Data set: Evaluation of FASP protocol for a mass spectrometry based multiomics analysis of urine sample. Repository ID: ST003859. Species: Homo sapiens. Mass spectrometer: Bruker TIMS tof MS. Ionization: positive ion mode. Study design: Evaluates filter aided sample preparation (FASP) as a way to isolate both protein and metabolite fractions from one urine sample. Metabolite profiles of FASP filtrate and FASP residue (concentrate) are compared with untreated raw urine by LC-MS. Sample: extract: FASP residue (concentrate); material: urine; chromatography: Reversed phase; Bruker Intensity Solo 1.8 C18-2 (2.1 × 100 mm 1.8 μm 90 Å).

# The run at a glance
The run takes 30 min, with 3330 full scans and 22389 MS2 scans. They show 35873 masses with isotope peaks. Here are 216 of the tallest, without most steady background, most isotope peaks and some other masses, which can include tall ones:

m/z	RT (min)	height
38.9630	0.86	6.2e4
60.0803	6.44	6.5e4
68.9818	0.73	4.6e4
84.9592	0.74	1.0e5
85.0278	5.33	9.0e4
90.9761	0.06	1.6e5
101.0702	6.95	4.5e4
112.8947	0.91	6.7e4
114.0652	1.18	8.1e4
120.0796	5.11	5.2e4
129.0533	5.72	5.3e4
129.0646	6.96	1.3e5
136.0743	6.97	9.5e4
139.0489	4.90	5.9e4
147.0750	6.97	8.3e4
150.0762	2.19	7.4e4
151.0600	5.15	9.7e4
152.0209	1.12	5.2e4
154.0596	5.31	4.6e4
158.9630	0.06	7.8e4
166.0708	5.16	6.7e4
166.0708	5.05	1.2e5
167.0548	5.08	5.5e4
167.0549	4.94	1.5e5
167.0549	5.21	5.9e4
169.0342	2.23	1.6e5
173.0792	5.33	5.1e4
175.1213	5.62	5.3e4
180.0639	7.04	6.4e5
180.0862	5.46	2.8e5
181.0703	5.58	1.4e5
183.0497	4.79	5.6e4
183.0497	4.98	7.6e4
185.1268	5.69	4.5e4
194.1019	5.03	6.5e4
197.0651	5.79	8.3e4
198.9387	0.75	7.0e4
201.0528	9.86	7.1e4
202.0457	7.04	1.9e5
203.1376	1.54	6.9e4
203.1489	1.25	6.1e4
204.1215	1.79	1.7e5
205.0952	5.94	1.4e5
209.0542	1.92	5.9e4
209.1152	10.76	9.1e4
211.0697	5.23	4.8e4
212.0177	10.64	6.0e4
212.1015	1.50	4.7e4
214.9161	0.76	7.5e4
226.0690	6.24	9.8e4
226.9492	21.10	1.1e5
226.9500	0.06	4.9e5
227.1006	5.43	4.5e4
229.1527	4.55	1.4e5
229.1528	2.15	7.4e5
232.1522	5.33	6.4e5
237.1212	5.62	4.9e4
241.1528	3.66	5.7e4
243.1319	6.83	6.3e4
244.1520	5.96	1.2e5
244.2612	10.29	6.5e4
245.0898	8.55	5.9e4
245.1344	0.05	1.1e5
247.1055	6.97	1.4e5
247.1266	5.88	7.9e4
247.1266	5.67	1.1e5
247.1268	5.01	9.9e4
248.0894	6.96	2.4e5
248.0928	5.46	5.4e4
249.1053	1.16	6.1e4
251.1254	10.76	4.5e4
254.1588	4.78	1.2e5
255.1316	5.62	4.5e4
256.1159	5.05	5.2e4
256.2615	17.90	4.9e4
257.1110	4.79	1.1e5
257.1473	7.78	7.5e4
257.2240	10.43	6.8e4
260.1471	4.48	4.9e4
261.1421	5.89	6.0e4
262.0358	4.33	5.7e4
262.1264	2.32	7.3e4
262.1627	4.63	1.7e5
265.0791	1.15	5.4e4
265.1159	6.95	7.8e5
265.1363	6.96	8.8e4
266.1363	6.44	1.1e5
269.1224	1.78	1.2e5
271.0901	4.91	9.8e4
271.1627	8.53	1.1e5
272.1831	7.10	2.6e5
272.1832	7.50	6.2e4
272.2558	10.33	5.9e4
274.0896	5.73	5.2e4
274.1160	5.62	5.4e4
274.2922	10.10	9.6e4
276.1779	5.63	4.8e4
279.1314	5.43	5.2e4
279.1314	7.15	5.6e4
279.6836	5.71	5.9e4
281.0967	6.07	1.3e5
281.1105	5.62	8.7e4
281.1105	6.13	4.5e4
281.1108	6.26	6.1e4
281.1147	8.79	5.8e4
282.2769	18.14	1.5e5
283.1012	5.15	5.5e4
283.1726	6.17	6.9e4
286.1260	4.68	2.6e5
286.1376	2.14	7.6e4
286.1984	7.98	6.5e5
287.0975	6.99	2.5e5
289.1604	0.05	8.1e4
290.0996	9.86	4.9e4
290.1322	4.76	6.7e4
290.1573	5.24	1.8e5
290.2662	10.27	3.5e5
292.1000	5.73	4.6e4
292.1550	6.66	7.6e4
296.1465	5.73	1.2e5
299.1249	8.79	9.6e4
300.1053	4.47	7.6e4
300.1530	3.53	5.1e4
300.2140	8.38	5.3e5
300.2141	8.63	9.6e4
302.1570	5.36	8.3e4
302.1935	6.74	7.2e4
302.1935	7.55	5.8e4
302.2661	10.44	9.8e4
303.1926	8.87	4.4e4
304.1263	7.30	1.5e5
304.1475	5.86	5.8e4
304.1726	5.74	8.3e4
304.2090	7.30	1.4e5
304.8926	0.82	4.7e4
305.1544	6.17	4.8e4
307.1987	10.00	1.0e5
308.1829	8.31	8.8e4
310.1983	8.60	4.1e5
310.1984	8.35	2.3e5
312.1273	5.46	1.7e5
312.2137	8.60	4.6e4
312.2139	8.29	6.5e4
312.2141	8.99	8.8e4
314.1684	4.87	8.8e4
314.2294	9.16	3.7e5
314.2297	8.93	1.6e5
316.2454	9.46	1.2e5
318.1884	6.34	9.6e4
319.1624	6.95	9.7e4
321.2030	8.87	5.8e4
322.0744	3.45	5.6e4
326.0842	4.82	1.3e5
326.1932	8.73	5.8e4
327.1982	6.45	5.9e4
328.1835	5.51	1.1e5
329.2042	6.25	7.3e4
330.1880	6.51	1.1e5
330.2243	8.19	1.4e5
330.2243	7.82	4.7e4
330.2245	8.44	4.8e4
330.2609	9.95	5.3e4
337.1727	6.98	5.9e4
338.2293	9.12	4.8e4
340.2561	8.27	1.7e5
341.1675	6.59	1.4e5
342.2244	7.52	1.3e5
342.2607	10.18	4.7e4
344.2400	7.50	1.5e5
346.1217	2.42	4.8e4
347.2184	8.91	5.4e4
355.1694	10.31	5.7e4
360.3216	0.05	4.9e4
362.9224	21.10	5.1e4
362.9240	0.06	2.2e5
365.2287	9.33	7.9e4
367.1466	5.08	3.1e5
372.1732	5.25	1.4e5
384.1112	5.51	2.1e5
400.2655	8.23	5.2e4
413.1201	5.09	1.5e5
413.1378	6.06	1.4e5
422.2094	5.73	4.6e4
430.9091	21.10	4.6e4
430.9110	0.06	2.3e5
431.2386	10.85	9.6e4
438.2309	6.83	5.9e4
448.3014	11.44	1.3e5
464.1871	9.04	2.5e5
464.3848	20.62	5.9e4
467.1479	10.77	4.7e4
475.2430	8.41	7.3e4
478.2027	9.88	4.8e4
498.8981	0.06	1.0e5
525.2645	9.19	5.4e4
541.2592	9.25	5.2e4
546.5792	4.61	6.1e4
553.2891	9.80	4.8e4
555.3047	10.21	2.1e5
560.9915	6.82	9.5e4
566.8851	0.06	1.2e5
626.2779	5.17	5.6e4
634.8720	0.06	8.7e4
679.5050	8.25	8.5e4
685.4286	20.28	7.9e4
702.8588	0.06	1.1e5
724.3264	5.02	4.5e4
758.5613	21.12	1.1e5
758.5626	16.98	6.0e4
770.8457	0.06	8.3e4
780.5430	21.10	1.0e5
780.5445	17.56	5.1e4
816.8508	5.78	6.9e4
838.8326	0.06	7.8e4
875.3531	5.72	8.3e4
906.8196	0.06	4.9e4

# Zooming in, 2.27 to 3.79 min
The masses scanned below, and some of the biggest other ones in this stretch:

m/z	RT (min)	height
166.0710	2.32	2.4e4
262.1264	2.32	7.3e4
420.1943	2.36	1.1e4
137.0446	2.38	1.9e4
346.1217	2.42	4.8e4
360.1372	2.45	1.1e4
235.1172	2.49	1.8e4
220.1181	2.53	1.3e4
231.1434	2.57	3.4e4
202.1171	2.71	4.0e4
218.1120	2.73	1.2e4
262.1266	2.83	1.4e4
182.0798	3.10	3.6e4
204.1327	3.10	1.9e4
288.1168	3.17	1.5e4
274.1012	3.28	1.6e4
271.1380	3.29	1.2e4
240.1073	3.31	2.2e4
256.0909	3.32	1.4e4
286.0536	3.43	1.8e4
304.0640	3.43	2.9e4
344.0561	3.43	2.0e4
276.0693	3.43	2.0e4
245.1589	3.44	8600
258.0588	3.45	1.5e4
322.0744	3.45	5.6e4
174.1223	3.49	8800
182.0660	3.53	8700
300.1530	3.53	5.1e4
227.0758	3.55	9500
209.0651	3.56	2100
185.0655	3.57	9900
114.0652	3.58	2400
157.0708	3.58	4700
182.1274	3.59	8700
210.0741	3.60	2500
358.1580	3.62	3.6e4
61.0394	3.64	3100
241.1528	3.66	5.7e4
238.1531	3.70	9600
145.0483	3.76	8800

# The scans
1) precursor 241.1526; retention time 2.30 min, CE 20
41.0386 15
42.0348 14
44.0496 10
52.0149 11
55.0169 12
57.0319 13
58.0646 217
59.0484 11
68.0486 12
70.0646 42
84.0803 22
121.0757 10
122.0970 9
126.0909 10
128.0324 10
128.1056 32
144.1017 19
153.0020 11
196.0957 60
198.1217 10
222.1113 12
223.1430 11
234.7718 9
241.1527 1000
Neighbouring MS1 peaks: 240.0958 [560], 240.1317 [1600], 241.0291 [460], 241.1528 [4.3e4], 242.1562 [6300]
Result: Best ion formula, uncertain: C12H21N2O3+. Estimated probability 0.88.
Annotated peaks:
- 41.0386 = C3H5+
- 44.0496 = C2H6N+
- 55.0169 = C3H3O+
- 58.0646 = C3H8N+
- 59.0484 = C3H7O+
- 68.0486 = C4H6N+
- 70.0646 = C4H8N+
- 84.0803 = C5H10N+
- 121.0757 = C7H9N2+
- 126.0909 = C7H12NO+
- 128.0324 = C5H6NO3+
- 128.1056 = C7H14NO+
- 144.1017 = C7H14NO2+ (loss of C5H7NO)
- 196.0957 = C10H14NO3+ (loss of C2H7N)
- 223.1430 = C12H19N2O2+ (loss of H2O)
- 241.1527 = C12H21N2O3+ precursor

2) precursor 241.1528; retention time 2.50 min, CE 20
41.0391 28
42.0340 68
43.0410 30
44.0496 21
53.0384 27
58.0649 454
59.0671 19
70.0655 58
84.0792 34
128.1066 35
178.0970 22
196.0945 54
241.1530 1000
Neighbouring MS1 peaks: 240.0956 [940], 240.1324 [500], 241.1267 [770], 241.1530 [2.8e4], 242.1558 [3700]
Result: Best ion formula, uncertain: C12H21N2O3+. Estimated probability 0.88.
Annotated peaks:
- 41.0391 = C3H5+
- 42.0340 = C2H4N+
- 44.0496 = C2H6N+
- 53.0384 = C4H5+
- 58.0649 = C3H8N+
- 70.0655 = C4H8N+
- 84.0792 = C5H10N+
- 128.1066 = C7H14NO+
- 196.0945 = C10H14NO3+ (loss of C2H7N)
- 241.1530 = C12H21N2O3+ precursor

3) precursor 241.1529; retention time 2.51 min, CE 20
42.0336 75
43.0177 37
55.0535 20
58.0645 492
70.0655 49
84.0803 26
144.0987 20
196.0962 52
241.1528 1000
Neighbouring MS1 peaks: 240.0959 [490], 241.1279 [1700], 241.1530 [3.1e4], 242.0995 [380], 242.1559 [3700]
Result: Best ion formula, uncertain: C12H21N2O3+. Estimated probability 0.88.
Annotated peaks:
- 42.0336 = C2H4N+
- 43.0177 = C2H3O+
- 55.0535 = C4H7+
- 58.0645 = C3H8N+
- 70.0655 = C4H8N+
- 84.0803 = C5H10N+
- 196.0962 = C10H14NO3+ (loss of C2H7N)
- 241.1528 = C12H21N2O3+ precursor

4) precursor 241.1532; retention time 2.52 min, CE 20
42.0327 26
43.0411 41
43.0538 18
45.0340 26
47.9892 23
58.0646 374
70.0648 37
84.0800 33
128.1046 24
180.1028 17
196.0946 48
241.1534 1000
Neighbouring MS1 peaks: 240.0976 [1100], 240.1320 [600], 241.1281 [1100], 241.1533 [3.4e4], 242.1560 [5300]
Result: The ion is C12H21N2O3+. Estimated probability 0.99.
Annotated peaks:
- 42.0327 = C2H4N+
- 43.0538 = C3H7+
- 45.0340 = C2H5O+
- 58.0646 = C3H8N+
- 70.0648 = C4H8N+
- 84.0800 = C5H10N+
- 196.0946 = C10H14NO3+ (loss of C2H7N)
- 241.1534 = C12H21N2O3+ precursor

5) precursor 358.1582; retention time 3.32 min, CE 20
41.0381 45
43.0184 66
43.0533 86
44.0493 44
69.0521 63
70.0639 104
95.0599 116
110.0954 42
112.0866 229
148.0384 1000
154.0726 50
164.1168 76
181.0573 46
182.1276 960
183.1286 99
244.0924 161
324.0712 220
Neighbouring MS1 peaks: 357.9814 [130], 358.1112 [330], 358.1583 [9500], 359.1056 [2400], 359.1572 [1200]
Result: Mass differences fit C6H8O6 to 182.1276. Small ions: 164.1168 C9H14N3+, 112.0866 C5H10N3+, 95.0599 C5H7N2+. Formula candidates: C16H28N3O2S2+ 0.18. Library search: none.

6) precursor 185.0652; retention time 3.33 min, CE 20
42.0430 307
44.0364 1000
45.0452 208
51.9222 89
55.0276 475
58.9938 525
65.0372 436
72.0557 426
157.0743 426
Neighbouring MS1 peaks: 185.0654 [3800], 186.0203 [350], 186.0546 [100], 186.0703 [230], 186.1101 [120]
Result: Ion C6H9N4O3+, likely [M+H]+ of C6H8N4O3; structure open. Estimated probability 0.92. Likely class: Diazines. This scan alone may not settle the call.

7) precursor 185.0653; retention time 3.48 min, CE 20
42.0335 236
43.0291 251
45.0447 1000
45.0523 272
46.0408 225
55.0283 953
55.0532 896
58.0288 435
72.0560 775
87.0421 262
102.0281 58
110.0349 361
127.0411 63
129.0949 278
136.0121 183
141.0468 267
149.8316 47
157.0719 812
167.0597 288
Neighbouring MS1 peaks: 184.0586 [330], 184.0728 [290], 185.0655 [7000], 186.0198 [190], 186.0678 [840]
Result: Ion C6H9N4O3+, likely [M+H]+ of C6H8N4O3; structure open. Estimated probability 0.92. Likely class: Diazines. This scan alone may not settle the call.
Annotated peaks:
- 42.0335 = C2H4N+
- 55.0283 = C2H3N2+
- 55.0532 = C4H7+
- 58.0288 = C2H4NO+
- 110.0349 = C4H4N3O+ (loss of C2H5NO2)

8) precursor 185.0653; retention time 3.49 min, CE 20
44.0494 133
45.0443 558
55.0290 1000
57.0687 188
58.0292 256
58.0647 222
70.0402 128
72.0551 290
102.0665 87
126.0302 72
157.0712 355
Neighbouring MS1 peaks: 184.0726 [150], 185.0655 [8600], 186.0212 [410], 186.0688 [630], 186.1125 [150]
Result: Best ion formula, uncertain: C6H9N4O3+. Estimated probability 0.79.
Annotated peaks:
- 44.0494 = C2H6N+
- 55.0290 = C2H3N2+
- 57.0687 = C4H9+
- 58.0292 = C2H4NO+
- 58.0647 = C3H8N+
- 157.0712 = C5H9N4O2+ (loss of CO)

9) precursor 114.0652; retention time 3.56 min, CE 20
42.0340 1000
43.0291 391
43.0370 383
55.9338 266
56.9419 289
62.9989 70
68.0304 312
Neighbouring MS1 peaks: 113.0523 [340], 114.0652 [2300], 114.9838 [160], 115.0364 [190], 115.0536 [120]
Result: The ion is C4H8N3O+. Estimated probability 0.98.
Chance of each structure for C4H7N3O [M+H]+:
- 0.26 Creatinine, CN1CC(=O)NC1=N
- 0.04 5-methyl-2,5-dihydro-1H-1,2,4-triazin-6-one, CC1N=CNNC1=O
- 0.70 other
Annotated peaks:
- 42.0340 = C2H4N+ (loss of C2H4N2O)

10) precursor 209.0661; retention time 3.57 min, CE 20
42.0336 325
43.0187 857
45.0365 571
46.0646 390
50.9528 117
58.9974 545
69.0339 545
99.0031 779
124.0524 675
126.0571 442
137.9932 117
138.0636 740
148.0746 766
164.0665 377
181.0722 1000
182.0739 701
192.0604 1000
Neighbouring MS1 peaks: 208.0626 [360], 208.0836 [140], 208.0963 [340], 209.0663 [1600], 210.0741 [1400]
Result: Mass differences fit CO to 181.0722. Small ions: 46.0646 C2H8N+, 42.0336 C2H4N+. No confident formula. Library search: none.

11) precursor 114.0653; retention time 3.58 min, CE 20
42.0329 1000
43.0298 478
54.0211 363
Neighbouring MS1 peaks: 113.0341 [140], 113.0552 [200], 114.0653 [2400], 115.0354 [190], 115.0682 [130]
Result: The ion is C4H8N3O+. This scan alone may not settle the call. Estimated probability 0.96.
Chance of each structure for C4H7N3O [M+H]+:
- 0.24 Creatinine, CN1CC(=O)NC1=N
- 0.03 5-methyl-2,5-dihydro-1H-1,2,4-triazin-6-one, CC1N=CNNC1=O
- 0.73 other
Annotated peaks:
- 42.0329 = C2H4N+ (loss of C2H4N2O)

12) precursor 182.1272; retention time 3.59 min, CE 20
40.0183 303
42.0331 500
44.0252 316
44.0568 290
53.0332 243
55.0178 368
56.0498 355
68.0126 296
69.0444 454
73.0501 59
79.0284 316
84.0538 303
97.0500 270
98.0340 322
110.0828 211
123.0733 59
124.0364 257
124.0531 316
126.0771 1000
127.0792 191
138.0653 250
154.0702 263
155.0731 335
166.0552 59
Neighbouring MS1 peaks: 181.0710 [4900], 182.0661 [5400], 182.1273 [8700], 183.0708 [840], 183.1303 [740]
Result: Small ions: 138.0653 C6H8N3O+, 98.0340 C3H4N3O+, 79.0284 C4H3N2+, 69.0444 C3H5N2+, 68.0126 C3H2NO+, 55.0178 C3H3O+, 42.0331 C2H4N+, 40.0183 C2H2N+. No confident formula. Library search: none.

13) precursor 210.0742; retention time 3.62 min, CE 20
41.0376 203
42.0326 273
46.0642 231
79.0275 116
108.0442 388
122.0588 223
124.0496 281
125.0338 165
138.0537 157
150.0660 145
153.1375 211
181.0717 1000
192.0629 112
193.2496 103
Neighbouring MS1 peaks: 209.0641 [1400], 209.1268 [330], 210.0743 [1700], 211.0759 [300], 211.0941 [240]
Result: Best ion formula, uncertain: C10H12NO4+. Estimated probability 0.79.
Annotated peaks:
- 41.0376 = C3H5+
- 42.0326 = C2H4N+
- 46.0642 = C2H8N+
- 108.0442 = C6H6NO+
- 122.0588 = C7H8NO+ (loss of C3H4O3)
- 138.0537 = C7H8NO2+ (loss of C3H4O2)
- 150.0660 = C9H10O2+•
- 181.0717 = C9H11NO3+•

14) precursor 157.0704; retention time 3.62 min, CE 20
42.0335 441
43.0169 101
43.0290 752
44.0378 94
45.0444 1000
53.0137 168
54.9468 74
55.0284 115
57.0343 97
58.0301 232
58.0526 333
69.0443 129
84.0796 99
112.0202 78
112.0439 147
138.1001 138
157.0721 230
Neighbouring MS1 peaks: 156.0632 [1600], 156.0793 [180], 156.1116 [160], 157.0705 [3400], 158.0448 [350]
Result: Elutes with scan 8, which has this ion among its fragments, so it may be a piece broken off in the ion source. From this scan alone: Best ion formula, uncertain: C5H9N4O2+. This scan alone may not settle the call. Estimated probability 0.74.
Annotated peaks:
- 42.0335 = C2H4N+
- 43.0169 = C2H3O+
- 53.0137 = C2HN2+
- 55.0284 = C2H3N2+
- 69.0443 = C3H5N2+ (loss of C2H4N2O2)
- 157.0721 = C5H9N4O2+ precursor

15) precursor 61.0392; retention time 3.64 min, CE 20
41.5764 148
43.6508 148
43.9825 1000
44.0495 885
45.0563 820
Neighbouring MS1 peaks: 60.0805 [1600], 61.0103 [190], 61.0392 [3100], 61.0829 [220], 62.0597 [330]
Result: Best ion formula, uncertain: CH5N2O+. Possibly formed in the source. Some main peaks are unassigned, so the spectrum may be mixed.

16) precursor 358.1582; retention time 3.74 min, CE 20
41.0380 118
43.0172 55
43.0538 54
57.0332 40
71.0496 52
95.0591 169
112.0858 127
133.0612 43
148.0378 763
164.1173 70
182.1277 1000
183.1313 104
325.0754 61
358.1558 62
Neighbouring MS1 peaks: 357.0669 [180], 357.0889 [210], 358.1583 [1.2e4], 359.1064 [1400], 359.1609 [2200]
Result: Mass differences fit C6H8O6 to 182.1277. Small ions: 164.1173 C9H14N3+, 148.0378 C8H6NO2+, 112.0858 C5H10N3+, 43.0538 C3H7+, 43.0172 C2H3O+, 41.0380 C3H5+. Formula candidates: C16H28N3O2S2+ 0.16. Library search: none.

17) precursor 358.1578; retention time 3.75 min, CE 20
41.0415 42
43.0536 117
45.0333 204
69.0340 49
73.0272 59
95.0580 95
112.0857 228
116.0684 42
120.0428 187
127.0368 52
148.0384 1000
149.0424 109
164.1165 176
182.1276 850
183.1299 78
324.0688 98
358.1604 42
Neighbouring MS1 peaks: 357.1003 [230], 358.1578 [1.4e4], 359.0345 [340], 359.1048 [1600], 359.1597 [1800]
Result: Mass differences fit C6H8O6 to 182.1276. Formula candidates: C15H24N3O7+ 0.59. If right, neutral C15H23N3O7, [M+H]+. Under C15H24N3O7+: fragment formulas: 182.1276 C9H16N3O+, 164.1165 C9H14N3+, 148.0384 C8H6NO2+, 120.0428 C7H6NO+, 112.0857 C5H10N3+, 73.0272 C3H5O2+, 69.0340 C4H5O+, 45.0333 C2H5O+, 43.0536 C3H7+. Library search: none.

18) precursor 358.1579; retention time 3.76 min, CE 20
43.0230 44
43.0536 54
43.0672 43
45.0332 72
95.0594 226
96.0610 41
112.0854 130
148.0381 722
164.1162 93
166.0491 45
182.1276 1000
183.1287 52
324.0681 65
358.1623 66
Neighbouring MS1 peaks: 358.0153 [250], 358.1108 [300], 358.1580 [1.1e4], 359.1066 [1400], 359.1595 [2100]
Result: Mass differences fit C6H8O6 to 182.1276. Small ions: 95.0594 C5H7N2+, 45.0332 C2H5O+, 43.0536 C3H7+. Formula candidates: C15H24N3O7+ 0.19. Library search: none.

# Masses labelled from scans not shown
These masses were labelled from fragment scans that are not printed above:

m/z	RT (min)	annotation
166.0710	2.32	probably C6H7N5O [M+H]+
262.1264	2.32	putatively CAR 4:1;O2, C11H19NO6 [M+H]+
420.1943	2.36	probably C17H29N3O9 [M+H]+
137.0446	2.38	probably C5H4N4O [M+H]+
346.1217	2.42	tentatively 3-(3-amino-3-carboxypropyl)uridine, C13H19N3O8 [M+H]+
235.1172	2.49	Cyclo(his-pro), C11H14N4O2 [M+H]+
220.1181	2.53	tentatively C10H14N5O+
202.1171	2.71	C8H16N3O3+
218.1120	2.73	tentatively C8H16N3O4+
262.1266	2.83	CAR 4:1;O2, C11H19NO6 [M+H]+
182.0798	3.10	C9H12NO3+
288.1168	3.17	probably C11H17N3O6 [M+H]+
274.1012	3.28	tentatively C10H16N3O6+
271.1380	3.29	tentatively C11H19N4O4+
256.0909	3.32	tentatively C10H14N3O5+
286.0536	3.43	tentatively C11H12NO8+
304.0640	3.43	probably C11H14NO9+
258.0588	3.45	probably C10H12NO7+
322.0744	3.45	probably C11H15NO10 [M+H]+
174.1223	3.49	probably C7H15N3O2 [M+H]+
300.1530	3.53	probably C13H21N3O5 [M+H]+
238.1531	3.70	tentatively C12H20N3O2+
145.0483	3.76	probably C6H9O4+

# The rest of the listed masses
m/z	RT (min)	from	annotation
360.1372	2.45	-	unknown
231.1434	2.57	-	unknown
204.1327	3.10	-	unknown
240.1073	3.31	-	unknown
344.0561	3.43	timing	probably [M+Na]+ of the molecule that gives 322.0744 (C11H15NO10)
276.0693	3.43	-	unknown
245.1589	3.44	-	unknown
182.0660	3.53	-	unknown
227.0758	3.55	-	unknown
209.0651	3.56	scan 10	unknown
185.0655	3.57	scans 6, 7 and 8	probably C6H8N4O3 [M+H]+
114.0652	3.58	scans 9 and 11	C4H8N3O+
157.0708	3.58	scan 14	tentatively C5H9N4O2+
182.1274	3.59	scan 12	unknown
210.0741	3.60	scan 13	tentatively C10H12NO4+
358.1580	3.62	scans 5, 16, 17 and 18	unknown
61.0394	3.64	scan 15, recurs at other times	tentatively CH5N2O+ (the spectrum may be mixed) (perhaps background, or a peak's tail)
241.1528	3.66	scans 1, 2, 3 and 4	tentatively C12H21N2O3+

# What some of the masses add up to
- At 3.45 min, 2 masses probably come from one molecule, C11H15NO10: 322.0744 [M+H]+ and 344.0561 [M+Na]+.